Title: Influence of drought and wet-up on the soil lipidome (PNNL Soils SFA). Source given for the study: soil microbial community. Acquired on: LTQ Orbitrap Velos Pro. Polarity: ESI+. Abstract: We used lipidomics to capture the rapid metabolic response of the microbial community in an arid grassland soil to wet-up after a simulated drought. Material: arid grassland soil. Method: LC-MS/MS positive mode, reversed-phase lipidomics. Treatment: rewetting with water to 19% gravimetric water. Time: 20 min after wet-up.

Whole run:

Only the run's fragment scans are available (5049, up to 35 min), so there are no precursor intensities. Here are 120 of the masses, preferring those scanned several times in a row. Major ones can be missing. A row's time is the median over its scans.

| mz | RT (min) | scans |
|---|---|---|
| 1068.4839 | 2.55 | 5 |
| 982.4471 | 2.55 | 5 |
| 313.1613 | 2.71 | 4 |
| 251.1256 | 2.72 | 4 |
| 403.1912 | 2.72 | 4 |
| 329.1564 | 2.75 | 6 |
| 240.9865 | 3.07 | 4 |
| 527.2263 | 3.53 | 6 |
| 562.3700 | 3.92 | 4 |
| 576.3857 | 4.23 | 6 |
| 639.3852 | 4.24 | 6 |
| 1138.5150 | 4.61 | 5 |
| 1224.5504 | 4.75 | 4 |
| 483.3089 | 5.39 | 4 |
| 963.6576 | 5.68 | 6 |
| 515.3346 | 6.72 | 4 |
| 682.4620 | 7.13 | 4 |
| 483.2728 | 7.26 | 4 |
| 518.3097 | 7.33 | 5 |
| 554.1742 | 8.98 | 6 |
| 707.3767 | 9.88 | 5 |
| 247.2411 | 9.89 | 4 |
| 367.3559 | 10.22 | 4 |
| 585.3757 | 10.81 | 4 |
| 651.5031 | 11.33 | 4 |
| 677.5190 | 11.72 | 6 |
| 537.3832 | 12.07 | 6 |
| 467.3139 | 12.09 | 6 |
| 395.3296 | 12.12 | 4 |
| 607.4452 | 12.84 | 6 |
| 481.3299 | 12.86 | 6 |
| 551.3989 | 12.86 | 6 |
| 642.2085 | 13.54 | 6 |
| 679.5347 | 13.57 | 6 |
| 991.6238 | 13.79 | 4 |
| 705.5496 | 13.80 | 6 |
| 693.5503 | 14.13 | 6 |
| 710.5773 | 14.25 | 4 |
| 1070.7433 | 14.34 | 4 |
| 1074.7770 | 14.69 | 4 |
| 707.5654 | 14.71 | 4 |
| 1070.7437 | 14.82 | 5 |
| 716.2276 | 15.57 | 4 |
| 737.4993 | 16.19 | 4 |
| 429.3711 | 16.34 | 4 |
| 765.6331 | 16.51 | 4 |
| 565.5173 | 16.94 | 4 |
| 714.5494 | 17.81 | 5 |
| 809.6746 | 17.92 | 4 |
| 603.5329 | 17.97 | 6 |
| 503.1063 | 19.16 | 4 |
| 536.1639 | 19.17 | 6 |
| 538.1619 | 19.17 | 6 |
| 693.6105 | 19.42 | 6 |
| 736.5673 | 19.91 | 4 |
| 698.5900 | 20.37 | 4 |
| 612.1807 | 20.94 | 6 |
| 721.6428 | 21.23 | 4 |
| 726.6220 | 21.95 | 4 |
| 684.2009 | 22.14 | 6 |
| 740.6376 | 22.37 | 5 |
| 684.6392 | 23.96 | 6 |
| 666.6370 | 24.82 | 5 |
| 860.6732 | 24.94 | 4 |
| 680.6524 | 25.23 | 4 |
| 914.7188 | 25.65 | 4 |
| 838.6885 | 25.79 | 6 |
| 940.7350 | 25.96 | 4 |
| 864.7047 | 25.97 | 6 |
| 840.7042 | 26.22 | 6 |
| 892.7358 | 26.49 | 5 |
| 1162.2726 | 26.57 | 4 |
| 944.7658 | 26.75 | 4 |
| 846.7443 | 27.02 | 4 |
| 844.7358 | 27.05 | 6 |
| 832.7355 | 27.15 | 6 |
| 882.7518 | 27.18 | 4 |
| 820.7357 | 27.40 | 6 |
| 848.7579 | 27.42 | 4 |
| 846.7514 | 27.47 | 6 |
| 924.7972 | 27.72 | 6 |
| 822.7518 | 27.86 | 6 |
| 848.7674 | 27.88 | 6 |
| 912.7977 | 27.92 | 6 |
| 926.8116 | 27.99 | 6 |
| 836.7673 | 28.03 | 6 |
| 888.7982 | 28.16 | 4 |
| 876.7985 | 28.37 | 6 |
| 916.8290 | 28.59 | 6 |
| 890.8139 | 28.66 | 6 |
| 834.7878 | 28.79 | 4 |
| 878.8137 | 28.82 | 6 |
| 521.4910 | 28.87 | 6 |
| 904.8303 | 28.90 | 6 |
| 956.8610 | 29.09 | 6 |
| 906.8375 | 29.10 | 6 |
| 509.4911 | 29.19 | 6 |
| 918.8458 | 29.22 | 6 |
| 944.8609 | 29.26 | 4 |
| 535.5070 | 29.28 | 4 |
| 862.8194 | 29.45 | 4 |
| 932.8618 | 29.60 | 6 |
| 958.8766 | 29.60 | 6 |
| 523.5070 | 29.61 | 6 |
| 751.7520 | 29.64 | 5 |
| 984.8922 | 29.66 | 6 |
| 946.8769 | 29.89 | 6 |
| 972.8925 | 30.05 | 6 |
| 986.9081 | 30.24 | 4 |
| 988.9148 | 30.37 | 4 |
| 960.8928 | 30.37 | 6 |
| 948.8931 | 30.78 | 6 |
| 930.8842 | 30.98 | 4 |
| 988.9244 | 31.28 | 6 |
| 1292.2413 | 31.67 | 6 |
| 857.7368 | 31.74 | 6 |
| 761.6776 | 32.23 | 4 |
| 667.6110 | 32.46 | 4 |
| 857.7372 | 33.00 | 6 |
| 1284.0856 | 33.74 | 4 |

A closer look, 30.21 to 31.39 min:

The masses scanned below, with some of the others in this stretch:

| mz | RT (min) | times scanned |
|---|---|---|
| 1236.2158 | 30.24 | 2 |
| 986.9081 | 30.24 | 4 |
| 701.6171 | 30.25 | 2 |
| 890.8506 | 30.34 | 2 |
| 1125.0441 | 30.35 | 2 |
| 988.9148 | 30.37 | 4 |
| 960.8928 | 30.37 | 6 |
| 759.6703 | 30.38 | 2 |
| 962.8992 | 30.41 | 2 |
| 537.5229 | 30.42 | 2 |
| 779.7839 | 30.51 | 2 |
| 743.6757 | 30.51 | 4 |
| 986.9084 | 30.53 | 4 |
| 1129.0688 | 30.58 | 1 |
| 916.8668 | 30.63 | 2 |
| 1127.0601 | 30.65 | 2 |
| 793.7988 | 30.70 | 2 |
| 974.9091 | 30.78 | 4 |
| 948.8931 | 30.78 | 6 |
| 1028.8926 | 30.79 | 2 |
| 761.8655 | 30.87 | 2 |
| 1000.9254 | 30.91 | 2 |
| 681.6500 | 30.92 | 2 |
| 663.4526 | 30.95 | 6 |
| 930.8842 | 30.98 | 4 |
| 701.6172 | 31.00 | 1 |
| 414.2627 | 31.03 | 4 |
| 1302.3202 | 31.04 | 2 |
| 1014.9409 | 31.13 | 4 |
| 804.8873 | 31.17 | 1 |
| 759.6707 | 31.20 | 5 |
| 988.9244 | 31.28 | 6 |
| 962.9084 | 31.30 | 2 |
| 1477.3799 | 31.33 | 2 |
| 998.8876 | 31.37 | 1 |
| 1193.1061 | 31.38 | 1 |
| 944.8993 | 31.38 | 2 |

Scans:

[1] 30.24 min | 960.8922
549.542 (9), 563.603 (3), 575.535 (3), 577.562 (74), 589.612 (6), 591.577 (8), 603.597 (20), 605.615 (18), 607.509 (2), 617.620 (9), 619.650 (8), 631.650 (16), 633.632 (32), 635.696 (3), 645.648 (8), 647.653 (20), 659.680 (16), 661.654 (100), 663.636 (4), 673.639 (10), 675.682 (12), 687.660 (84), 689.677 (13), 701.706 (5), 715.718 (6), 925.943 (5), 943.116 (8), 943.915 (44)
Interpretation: Best ion formula, uncertain: C61H118NO6+.

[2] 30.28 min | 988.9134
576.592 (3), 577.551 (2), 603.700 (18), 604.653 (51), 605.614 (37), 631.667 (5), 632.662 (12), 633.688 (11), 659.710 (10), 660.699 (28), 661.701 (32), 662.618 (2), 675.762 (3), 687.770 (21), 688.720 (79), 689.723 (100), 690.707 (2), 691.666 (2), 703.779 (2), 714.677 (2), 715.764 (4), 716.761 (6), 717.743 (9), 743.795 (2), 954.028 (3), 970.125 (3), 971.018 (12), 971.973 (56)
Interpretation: Composition C63H120NO6+; not identified further. What was isolated is the M+2 isotope of that ion.

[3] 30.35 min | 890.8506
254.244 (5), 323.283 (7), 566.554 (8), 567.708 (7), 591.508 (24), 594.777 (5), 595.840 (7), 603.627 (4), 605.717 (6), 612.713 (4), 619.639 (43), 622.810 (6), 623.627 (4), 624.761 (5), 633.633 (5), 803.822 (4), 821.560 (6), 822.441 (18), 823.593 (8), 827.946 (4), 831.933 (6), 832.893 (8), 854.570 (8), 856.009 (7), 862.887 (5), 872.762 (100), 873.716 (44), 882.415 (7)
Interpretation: Best ion formula, uncertain: C57H112NO5+.

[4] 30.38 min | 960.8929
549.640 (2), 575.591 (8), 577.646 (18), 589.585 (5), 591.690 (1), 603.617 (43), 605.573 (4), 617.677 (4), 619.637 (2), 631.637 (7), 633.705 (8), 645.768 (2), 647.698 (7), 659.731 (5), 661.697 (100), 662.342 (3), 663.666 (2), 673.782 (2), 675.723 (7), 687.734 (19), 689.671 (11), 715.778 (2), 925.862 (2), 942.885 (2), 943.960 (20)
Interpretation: Best ion formula, uncertain: C61H118NO6+.

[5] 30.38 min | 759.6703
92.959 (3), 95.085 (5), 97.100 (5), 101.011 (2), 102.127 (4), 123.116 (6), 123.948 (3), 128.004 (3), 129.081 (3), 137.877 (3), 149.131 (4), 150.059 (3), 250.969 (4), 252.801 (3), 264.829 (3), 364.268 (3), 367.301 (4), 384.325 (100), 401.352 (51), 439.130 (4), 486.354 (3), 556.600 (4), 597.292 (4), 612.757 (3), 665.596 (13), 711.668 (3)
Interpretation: Low-mass fragments fit 123.116 C9H15+, 95.085 C7H11+. Formula: undetermined. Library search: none.

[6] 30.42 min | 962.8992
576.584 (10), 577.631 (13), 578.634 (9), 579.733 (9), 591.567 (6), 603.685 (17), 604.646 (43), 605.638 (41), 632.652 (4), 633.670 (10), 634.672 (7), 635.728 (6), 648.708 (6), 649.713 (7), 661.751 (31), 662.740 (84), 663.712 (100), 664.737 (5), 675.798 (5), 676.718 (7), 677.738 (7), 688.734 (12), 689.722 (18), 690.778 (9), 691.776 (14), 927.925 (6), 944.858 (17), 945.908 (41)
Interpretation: Best ion formula, uncertain: C61H118NO6+. What was isolated is the M+2 isotope of that ion.

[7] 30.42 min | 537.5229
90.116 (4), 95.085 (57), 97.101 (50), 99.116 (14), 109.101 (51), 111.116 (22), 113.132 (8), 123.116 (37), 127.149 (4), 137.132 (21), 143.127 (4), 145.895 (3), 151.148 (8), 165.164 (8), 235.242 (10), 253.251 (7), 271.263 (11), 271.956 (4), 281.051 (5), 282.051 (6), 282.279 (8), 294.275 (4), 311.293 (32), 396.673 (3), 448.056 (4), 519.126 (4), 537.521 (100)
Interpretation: Tentative formulas, best first: C35H69O3+, score 0.86. The first would be C35H68O3 as [M+H]+. Under C35H69O3+: assigned ions: 311.293 C20H39O2+, 271.263 C17H35O2+, 253.251 C17H33O+, 235.242 C17H31+, 151.148 C11H19+, 137.132 C10H17+, 123.116 C9H15+, 113.132 C8H17+, 111.116 C8H15+, 109.101 C8H13+, 99.116 C7H15+, 97.101 C7H13+, 95.085 C7H11+. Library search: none.

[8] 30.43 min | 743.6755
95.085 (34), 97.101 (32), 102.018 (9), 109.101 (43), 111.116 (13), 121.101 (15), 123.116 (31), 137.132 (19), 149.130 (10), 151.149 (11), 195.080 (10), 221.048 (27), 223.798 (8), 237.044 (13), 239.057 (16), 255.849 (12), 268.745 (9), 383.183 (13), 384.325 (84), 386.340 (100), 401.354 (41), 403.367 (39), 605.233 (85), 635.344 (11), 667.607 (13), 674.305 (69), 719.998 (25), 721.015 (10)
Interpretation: Low-mass fragments fit 137.132 C10H17+, 123.116 C9H15+, 121.101 C9H13+, 111.116 C8H15+, 109.101 C8H13+, 102.018 C3H4NO3+, 97.101 C7H13+, 95.085 C7H11+. Formula: undetermined. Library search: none.

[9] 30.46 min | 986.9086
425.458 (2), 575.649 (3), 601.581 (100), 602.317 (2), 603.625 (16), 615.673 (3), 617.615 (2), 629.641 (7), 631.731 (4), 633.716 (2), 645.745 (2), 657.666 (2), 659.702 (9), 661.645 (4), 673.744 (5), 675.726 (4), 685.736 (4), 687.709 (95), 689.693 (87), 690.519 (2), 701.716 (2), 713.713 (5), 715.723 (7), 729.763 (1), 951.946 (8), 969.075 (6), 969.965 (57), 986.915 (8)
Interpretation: Best ion formula, uncertain: C63H120NO6+. This scan alone may not settle the call.

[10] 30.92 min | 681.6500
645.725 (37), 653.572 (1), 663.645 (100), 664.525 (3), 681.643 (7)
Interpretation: Likely inorganic or metal-containing ion.

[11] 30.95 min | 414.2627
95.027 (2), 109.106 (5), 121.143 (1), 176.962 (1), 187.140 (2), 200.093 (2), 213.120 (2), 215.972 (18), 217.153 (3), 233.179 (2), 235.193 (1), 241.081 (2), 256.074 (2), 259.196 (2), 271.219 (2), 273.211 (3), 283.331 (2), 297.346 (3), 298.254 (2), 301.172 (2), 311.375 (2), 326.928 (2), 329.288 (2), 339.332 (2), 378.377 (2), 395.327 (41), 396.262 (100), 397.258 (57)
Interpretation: Composition C25H36NO4+; not identified further. This scan alone may not settle the call.

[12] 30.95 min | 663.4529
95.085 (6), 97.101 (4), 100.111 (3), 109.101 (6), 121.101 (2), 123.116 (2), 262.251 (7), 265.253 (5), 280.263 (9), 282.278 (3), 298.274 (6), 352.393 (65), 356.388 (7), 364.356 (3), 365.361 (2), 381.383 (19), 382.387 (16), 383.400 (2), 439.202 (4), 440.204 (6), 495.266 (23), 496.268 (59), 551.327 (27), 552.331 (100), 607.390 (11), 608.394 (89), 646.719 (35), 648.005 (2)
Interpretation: Composition C42H64O4P+; not identified further.

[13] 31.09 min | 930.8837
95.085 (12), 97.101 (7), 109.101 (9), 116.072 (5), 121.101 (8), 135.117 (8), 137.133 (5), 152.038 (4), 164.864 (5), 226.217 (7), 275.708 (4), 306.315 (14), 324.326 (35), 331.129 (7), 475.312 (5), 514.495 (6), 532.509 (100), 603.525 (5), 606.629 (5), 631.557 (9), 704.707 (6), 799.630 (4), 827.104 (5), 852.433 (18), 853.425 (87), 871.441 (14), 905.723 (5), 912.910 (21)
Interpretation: Best ion formula, uncertain: C60H116NO5+. Another ion of the same compound would help confirm this.
Peak formulas, by exact mass:
- 95.085 C7H11+
- 97.101 C7H13+
- 109.101 C8H13+
- 121.101 C9H13+
- 135.117 C10H15+
- 137.133 C10H17+
- 306.315 C21H40N+
- 324.326 C21H42NO+
- 514.495 C35H64NO+
- 532.509 C35H66NO2+

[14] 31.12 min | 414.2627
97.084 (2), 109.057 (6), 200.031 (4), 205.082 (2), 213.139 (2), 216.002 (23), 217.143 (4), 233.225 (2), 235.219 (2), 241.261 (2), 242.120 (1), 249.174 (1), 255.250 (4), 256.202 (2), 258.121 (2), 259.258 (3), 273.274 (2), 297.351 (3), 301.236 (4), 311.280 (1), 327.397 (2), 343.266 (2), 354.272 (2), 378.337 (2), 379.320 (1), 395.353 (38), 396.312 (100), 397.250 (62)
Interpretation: Composition C25H36NO4+; not identified further. This scan alone may not settle the call. Much of the strong signal is not assigned to this ion.

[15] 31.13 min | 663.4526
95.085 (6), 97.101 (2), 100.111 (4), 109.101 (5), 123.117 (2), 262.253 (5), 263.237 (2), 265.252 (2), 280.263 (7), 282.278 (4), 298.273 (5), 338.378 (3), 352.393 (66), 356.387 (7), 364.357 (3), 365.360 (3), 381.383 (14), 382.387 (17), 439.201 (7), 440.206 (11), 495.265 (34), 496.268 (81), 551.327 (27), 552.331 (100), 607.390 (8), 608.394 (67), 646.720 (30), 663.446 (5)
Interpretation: Composition C42H64O4P+; not identified further.

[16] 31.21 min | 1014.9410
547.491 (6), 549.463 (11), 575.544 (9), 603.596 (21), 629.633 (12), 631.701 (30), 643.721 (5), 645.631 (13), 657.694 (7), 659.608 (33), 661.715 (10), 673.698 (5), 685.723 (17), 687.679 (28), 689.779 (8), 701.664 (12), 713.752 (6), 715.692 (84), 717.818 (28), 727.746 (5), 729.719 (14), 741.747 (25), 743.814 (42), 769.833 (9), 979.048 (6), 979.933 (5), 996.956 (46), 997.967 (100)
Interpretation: Best ion formula, uncertain: C65H124NO6+.

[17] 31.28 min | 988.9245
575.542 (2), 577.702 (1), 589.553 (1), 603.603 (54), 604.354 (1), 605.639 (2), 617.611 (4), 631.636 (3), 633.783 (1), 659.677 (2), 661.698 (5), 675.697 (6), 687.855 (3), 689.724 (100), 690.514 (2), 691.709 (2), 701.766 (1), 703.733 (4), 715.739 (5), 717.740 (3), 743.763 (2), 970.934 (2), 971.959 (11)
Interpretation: Composition C63H122NO6+; not identified further. This scan alone may not settle the call.

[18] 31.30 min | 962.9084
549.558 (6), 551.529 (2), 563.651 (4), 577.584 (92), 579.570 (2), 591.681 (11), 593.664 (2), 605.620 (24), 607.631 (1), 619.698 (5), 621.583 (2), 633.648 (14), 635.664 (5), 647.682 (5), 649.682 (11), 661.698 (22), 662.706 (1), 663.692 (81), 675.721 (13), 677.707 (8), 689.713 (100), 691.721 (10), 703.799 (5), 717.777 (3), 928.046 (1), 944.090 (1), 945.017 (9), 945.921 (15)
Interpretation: Likely formula C61H116O6 ([M+NH4]+, ion C61H120NO6+).

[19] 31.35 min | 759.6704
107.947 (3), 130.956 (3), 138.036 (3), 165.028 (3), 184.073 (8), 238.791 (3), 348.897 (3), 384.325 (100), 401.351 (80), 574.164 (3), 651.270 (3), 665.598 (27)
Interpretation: Tentative formulas, best first: C44H92N2O5P+, score 0.17. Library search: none.

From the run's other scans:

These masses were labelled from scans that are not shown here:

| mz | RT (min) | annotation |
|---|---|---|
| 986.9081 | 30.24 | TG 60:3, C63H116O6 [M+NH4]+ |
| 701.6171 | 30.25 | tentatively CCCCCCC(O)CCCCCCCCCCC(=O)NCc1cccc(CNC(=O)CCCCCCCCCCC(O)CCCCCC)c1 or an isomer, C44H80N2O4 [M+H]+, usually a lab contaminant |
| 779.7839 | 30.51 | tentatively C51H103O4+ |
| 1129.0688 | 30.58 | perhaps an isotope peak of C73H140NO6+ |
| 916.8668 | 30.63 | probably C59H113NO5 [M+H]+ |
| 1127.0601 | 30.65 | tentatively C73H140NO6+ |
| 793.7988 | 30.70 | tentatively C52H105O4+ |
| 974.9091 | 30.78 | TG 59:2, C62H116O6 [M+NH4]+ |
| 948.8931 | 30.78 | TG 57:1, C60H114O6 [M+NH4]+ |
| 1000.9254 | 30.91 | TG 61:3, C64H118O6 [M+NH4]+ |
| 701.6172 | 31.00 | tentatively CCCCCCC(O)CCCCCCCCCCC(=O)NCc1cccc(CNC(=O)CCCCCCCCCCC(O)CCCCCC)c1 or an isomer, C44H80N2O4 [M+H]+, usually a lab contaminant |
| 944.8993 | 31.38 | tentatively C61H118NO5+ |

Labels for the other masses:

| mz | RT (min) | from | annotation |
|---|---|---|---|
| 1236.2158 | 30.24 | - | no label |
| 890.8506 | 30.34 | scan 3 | tentatively C57H112NO5+ |
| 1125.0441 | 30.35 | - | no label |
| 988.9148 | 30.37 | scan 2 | perhaps an isotope peak of C63H120NO6+ |
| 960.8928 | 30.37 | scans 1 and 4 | tentatively C61H118NO6+ |
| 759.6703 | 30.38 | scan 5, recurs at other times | no label (perhaps background, or a peak's tail) |
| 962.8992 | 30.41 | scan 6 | perhaps an isotope peak of C61H118NO6+ |
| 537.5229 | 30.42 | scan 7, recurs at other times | no label (perhaps background, or a peak's tail) |
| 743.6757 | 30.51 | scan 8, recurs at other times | no label (perhaps background, or a peak's tail) |
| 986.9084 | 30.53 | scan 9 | tentatively C63H120NO6+ |
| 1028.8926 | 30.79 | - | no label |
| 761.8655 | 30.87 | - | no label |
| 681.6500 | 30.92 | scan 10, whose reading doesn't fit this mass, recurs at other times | no label (perhaps background, or a peak's tail) |
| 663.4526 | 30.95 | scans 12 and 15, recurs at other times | probably C42H64O4P+ (perhaps background, or a peak's tail) |
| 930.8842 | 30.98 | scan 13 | tentatively C60H116NO5+ |
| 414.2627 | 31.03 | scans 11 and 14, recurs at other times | probably C25H36NO4+ (perhaps background, or a peak's tail) |
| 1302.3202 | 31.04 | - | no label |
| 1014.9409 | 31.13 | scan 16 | tentatively C65H124NO6+ |
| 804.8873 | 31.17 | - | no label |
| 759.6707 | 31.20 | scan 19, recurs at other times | no label (perhaps background, or a peak's tail) |
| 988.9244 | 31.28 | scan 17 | probably C63H122NO6+ |
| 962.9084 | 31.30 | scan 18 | probably C61H116O6 [M+NH4]+ |
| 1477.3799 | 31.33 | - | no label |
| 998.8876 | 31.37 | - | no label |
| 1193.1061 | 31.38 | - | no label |